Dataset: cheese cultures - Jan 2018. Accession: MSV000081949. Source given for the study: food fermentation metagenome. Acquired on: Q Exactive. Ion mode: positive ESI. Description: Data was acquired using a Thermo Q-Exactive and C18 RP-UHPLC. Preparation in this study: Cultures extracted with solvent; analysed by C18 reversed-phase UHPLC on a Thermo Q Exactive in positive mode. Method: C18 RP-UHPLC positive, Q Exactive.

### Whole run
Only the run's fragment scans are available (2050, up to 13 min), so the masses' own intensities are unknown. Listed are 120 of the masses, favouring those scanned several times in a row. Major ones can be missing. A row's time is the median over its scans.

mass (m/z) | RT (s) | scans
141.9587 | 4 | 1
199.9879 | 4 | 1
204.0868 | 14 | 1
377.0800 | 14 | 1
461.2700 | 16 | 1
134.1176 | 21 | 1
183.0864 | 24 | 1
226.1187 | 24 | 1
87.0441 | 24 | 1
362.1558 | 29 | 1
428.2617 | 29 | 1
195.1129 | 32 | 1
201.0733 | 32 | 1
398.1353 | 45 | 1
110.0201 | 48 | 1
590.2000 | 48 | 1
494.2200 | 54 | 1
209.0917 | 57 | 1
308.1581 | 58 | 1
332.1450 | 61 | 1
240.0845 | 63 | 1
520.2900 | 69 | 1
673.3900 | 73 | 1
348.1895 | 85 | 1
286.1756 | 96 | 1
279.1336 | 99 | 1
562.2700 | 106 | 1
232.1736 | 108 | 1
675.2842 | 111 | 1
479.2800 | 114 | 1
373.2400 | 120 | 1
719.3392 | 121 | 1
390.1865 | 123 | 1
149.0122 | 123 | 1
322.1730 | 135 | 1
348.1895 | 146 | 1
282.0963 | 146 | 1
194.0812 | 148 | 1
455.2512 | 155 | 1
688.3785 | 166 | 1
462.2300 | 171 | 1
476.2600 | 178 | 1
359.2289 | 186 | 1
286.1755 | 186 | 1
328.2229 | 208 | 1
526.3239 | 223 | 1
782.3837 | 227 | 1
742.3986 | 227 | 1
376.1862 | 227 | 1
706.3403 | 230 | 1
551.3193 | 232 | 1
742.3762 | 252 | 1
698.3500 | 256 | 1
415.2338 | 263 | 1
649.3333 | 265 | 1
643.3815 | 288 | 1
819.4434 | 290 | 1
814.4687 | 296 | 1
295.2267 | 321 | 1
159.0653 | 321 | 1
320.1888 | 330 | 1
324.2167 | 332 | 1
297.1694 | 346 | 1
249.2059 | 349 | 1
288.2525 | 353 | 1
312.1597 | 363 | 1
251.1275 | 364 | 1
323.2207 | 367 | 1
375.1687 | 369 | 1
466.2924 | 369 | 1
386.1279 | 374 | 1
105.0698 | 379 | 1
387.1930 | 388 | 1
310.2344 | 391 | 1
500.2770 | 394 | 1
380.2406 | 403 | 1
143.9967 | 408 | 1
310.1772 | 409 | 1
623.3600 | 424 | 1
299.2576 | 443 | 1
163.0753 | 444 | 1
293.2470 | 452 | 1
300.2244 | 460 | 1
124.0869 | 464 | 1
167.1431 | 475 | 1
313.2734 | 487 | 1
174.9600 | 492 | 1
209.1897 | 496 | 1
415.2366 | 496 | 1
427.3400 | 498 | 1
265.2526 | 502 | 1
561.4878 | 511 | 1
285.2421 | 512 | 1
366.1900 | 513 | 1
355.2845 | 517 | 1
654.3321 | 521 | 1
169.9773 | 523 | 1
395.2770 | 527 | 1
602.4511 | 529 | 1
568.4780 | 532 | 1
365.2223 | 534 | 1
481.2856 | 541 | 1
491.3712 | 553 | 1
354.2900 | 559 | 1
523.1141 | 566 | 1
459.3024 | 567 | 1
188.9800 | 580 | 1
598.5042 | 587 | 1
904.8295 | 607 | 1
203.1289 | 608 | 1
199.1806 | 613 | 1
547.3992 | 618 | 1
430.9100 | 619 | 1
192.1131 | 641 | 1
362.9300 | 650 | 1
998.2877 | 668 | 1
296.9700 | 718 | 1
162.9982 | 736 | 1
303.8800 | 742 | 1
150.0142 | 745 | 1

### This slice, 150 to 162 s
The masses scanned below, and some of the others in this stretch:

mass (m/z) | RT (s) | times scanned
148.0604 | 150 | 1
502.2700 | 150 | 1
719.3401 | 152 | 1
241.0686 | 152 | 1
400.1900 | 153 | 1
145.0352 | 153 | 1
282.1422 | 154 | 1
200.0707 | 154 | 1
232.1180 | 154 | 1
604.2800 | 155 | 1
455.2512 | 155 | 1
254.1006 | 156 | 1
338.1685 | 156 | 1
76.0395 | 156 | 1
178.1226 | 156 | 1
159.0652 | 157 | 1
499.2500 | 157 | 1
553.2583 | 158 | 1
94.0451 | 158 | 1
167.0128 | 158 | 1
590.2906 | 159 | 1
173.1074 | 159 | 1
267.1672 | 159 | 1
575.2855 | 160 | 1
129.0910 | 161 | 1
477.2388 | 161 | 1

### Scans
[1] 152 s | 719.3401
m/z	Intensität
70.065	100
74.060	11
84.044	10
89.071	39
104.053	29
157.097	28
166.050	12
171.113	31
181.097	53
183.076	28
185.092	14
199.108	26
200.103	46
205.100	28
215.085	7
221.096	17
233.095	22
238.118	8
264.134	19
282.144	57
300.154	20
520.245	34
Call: Small ions: 171.113 C8H15N2O2+, 157.097 C7H13N2O2+, 89.071 C3H9N2O+, 84.044 C4H6NO+, 74.060 C3H8NO+, 70.065 C4H8N+. Commonly read as 70.065 (proline immonium), though other structures fit.

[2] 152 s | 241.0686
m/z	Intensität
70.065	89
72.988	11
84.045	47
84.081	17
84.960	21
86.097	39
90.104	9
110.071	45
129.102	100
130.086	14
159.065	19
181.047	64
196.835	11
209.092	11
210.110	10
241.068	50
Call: Precursor loses C2H4O2 to 181.047. Small ions: 110.071 C5H8N3+, 84.045 C4H6NO+, 70.065 C4H8N+. Commonly read as 110.071 (histidine immonium), 84.045 (glutamate or glutamine fragment), 70.065 (proline immonium), though other structures fit.

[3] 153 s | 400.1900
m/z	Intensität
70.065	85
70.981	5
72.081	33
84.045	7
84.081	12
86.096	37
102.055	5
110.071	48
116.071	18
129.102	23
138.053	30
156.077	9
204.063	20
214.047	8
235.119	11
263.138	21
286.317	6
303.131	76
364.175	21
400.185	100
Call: Small ions: 156.077 C6H10N3O2+, 116.071 C5H10NO2+, 110.071 C5H8N3+, 102.055 C4H8NO2+, 86.096 C5H12N+, 84.081 C5H10N+, 84.045 C4H6NO+, 72.081 C4H10N+, 70.065 C4H8N+. Commonly read as 110.071 (histidine immonium), 86.096 (leucine or isoleucine immonium), 70.065 (proline immonium), though other structures fit.

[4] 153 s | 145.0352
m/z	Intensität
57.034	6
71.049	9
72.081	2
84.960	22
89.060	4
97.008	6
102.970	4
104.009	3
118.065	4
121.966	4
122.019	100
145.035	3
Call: Small ions: 71.049 C4H7O+.

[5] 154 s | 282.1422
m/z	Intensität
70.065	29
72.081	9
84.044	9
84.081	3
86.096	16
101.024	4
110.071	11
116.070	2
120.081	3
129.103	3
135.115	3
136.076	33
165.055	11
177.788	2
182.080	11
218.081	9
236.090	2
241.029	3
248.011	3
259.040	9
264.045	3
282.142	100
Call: Small ions: 129.103 C6H13N2O+, 116.070 C5H10NO2+, 110.071 C5H8N3+, 101.024 C4H5O3+, 86.096 C5H12N+, 84.081 C5H10N+, 84.044 C4H6NO+, 72.081 C4H10N+, 70.065 C4H8N+. Commonly read as 110.071 (histidine immonium), 86.096 (leucine or isoleucine immonium), 84.044 (glutamate or glutamine fragment), though other structures fit.

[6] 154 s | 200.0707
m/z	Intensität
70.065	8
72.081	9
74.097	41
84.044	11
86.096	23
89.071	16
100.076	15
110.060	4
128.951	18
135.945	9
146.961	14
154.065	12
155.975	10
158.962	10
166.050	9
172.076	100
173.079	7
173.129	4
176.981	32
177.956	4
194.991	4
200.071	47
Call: Best ion formula, uncertain: C12H10NO2+.

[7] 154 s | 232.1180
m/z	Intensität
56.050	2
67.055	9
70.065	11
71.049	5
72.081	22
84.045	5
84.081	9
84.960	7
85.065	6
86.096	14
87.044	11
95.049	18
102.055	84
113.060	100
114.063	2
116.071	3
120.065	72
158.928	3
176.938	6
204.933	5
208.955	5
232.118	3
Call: C10H18NO5+; most likely C10H17NO5 as [M+H]+. No structure assigned.
Structure candidates for C10H17NO5 [M+H]+, most likely first:
- CC(=CC(=O)N(O)CCCC(=O)O)CCO (in silico): 0.18
- other: 0.82
Fragment ions:
- m/z 232.118 C10H18NO5+ (precursor)
- m/z 120.065 C4H10NO3+
- m/z 113.060 C6H9O2+
- m/z 102.055 C4H8NO2+
- m/z 95.049 C6H7O+
- m/z 87.044 C4H7O2+
- m/z 86.096 C5H12N+
- m/z 85.065 C5H9O+
- m/z 84.081 C5H10N+
- m/z 84.045 C4H6NO+
- m/z 72.081 C4H10N+
- m/z 71.049 C4H7O+
- m/z 70.065 C4H8N+
- m/z 67.055 C5H7+

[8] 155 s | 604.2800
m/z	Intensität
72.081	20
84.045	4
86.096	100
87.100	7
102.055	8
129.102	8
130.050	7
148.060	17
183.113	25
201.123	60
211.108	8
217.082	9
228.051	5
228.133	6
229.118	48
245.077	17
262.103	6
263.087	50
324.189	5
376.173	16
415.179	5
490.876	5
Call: Small ions: 130.050 C5H8NO3+, 129.102 C6H13N2O+, 102.055 C4H8NO2+, 86.096 C5H12N+, 72.081 C4H10N+. Commonly read as 86.096 (leucine or isoleucine immonium), though other structures fit.

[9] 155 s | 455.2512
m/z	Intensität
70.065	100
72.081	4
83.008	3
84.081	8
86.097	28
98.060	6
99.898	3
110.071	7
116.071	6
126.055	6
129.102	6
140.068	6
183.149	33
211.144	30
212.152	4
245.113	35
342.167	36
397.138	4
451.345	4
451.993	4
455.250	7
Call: C21H35N4O7+; most likely C21H34N4O7 as [M+H]+. No structure assigned. Likely class: Polypeptides.
Structure candidates for C21H34N4O7 [M+H]+, most likely first:
- CC(C)CC(N)C(=O)N1CCCC1C(=O)N1CCCC1C(=O)NC(CCC(=O)O)C(=O)O (in silico): 0.09
- CCC(C)C(N)C(=O)N1CCCC1C(=O)N1CCCC1C(=O)NC(CCC(=O)O)C(=O)O (in silico): 0.09
- other: 0.82
Fragment ions:
- m/z 455.250 C21H35N4O7+ (precursor)
- m/z 342.167 C15H24N3O6+
- m/z 245.113 C10H17N2O5+
- m/z 211.144 C11H19N2O2+
- m/z 183.149 C10H19N2O+
- m/z 129.102 C6H13N2O+
- m/z 126.055 C6H8NO2+
- m/z 116.071 C5H10NO2+
- m/z 110.071 C5H8N3+
- m/z 98.060 C5H8NO+
- m/z 86.097 C5H12N+
- m/z 84.081 C5H10N+
- m/z 70.065 C4H8N+

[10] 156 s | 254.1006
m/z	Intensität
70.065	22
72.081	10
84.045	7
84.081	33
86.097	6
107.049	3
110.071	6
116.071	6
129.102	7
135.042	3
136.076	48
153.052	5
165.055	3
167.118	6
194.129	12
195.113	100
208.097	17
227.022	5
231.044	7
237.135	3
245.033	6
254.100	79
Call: Elutes with scan 7, and together they fit one molecule, C10H17NO5, as [M+H]+ there and [M+Na]+ here. So this ion is probably C10H17NNaO5+.

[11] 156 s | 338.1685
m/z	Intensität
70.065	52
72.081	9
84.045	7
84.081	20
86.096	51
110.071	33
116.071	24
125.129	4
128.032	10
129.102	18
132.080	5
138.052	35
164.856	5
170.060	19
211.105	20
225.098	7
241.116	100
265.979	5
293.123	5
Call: Small ions: 132.080 C9H10N+, 129.102 C6H13N2O+, 116.071 C5H10NO2+, 110.071 C5H8N3+, 86.096 C5H12N+, 84.081 C5H10N+, 84.045 C4H6NO+, 72.081 C4H10N+, 70.065 C4H8N+. Commonly read as 110.071 (histidine immonium), 86.096 (leucine or isoleucine immonium), 84.081 (lysine or pipecolate immonium), though other structures fit.

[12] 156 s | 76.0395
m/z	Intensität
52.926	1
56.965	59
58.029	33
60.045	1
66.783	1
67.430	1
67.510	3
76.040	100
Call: The ion is C2H6NO2+.

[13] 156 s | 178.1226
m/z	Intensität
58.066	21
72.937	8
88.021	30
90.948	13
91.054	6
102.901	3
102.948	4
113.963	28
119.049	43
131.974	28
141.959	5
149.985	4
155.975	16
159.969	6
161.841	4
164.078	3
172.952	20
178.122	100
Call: The ion is C11H16NO+.

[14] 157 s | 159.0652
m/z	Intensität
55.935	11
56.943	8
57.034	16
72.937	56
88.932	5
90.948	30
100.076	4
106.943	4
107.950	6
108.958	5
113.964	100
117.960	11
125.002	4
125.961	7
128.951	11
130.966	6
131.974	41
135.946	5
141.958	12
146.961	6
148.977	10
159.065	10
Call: Best ion formula, uncertain: C7H11O4+. Possibly formed in the source. Much of the strong signal is not assigned to this ion.

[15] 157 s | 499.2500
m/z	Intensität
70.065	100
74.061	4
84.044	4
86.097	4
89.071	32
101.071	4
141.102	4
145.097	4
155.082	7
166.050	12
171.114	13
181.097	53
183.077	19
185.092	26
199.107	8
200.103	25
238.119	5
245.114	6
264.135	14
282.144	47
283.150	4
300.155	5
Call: Small ions: 155.082 C7H11N2O2+, 89.071 C3H9N2O+, 70.065 C4H8N+. Commonly read as 70.065 (proline immonium), though other structures fit.

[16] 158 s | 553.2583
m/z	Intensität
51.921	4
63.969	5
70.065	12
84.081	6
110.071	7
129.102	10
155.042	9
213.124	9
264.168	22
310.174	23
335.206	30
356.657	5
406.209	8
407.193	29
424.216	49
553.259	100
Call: C22H38N6NaO9+; most likely C22H38N6O9 as [M+Na]+. No structure assigned. Another ion of the same compound would help confirm this.
Fragment ions:
- m/z 553.259 C22H38N6NaO9+ (precursor)
- m/z 424.216 C17H31N5NaO6+
- m/z 407.193 C19H27N4O6+
- m/z 406.209 C19H28N5O5+
- m/z 310.174 C13H25N3NaO4+
- m/z 264.168 C12H23N3NaO2+
- m/z 213.124 C10H17N2O3+
- m/z 155.042 C4H8N2NaO3+
- m/z 129.102 C6H13N2O+
- m/z 110.071 C5H8N3+
- m/z 84.081 C5H10N+
- m/z 70.065 C4H8N+

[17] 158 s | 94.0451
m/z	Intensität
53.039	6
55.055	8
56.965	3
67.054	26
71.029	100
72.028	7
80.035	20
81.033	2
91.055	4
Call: No annotation.

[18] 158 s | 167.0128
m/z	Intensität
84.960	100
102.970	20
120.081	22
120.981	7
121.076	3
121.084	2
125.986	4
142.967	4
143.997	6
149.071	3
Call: Reads as calcium adduct ion (CaC5H7N2O2+).

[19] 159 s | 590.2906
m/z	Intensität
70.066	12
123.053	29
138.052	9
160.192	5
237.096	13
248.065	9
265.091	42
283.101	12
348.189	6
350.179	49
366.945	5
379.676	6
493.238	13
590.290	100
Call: C25H41N7NaO8+; most likely C25H41N7O8 as [M+Na]+. No structure assigned. Another ion of the same compound would help confirm this.
Fragment ions:
- m/z 590.290 C25H41N7NaO8+ (precursor)
- m/z 493.238 C20H34N6NaO7+ loss of C5H7NO
- m/z 283.101 C9H16N4NaO5+
- m/z 237.096 C8H14N4NaO3+
- m/z 123.053 C4H8N2NaO+
- m/z 70.066 C4H8N+

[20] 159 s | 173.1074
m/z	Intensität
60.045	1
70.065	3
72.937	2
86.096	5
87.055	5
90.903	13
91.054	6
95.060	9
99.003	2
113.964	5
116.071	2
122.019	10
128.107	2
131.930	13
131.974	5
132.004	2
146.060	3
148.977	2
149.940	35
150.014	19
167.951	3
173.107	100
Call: Best ion formula, uncertain: C11H13N2+. The call may need more than this one scan.

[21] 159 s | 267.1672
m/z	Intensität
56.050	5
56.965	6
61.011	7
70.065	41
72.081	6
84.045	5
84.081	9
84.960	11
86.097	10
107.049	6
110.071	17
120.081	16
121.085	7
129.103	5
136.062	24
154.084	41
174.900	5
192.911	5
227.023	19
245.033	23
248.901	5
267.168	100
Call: Tentatively H-Ile-Leu-OH, CCC(C)C(N)C(=O)NC(CC(C)C)C(=O)O or a related isomer (C12H24N2O3, [M+Na]+). Likely class: Carboxylic acids and derivatives. Another ion of the same compound would help confirm this.
Fragment ions:
- m/z 267.168 C12H24N2NaO3+ (precursor)
- m/z 154.084 C6H13NNaO2+
- m/z 129.103 C6H13N2O+
- m/z 120.081 C8H10N+
- m/z 107.049 C7H7O+
- m/z 86.097 C5H12N+
- m/z 84.081 C5H10N+
- m/z 84.045 C4H6NO+
- m/z 72.081 C4H10N+
- m/z 70.065 C4H8N+
- m/z 56.050 C3H6N+

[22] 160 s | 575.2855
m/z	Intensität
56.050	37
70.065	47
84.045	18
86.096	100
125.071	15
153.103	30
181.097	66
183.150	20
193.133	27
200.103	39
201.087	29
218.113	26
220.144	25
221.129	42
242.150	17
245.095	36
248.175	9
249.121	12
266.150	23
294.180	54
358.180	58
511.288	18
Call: Small ions: 153.103 C8H13N2O+, 125.071 C6H9N2O+, 86.096 C5H12N+, 84.045 C4H6NO+, 70.065 C4H8N+, 56.050 C3H6N+. Commonly read as 86.096 (leucine or isoleucine immonium), 84.045 (glutamate or glutamine fragment), 70.065 (proline immonium), though other structures fit.

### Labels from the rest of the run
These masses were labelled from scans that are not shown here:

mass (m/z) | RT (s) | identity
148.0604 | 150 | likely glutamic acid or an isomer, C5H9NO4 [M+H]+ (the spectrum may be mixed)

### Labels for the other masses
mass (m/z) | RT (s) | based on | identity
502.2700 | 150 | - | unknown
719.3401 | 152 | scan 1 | unknown
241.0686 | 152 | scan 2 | unknown
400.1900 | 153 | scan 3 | unknown
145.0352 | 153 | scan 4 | unknown
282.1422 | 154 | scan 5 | unknown
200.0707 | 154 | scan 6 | tentatively C12H10NO2+
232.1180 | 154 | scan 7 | probably C10H17NO5 [M+H]+
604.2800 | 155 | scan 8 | unknown
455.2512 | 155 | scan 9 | probably C21H34N4O7 [M+H]+
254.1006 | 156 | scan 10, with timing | probably [M+Na]+ of the molecule that gives 232.1180 (C10H17NO5)
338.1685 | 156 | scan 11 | unknown
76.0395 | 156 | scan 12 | probably C2H6NO2+
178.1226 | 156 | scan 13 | probably C11H16NO+
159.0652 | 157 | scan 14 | tentatively C7H11O4+ (the spectrum may be mixed)
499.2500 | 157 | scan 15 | unknown
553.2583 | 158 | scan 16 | probably C22H38N6O9 [M+Na]+
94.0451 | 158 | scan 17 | unknown
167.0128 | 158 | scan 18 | probably a calcium adduct ion
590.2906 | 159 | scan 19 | probably C25H41N7O8 [M+Na]+
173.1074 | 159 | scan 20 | tentatively C11H13N2+
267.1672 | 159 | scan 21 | tentatively H-Ile-Leu-OH or an isomer, C12H24N2O3 [M+Na]+
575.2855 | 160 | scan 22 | unknown
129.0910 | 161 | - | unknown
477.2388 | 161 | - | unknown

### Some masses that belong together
- At 154 s, 2 masses probably come from one molecule, C10H17NO5: 232.1180 [M+H]+ and 254.1006 [M+Na]+.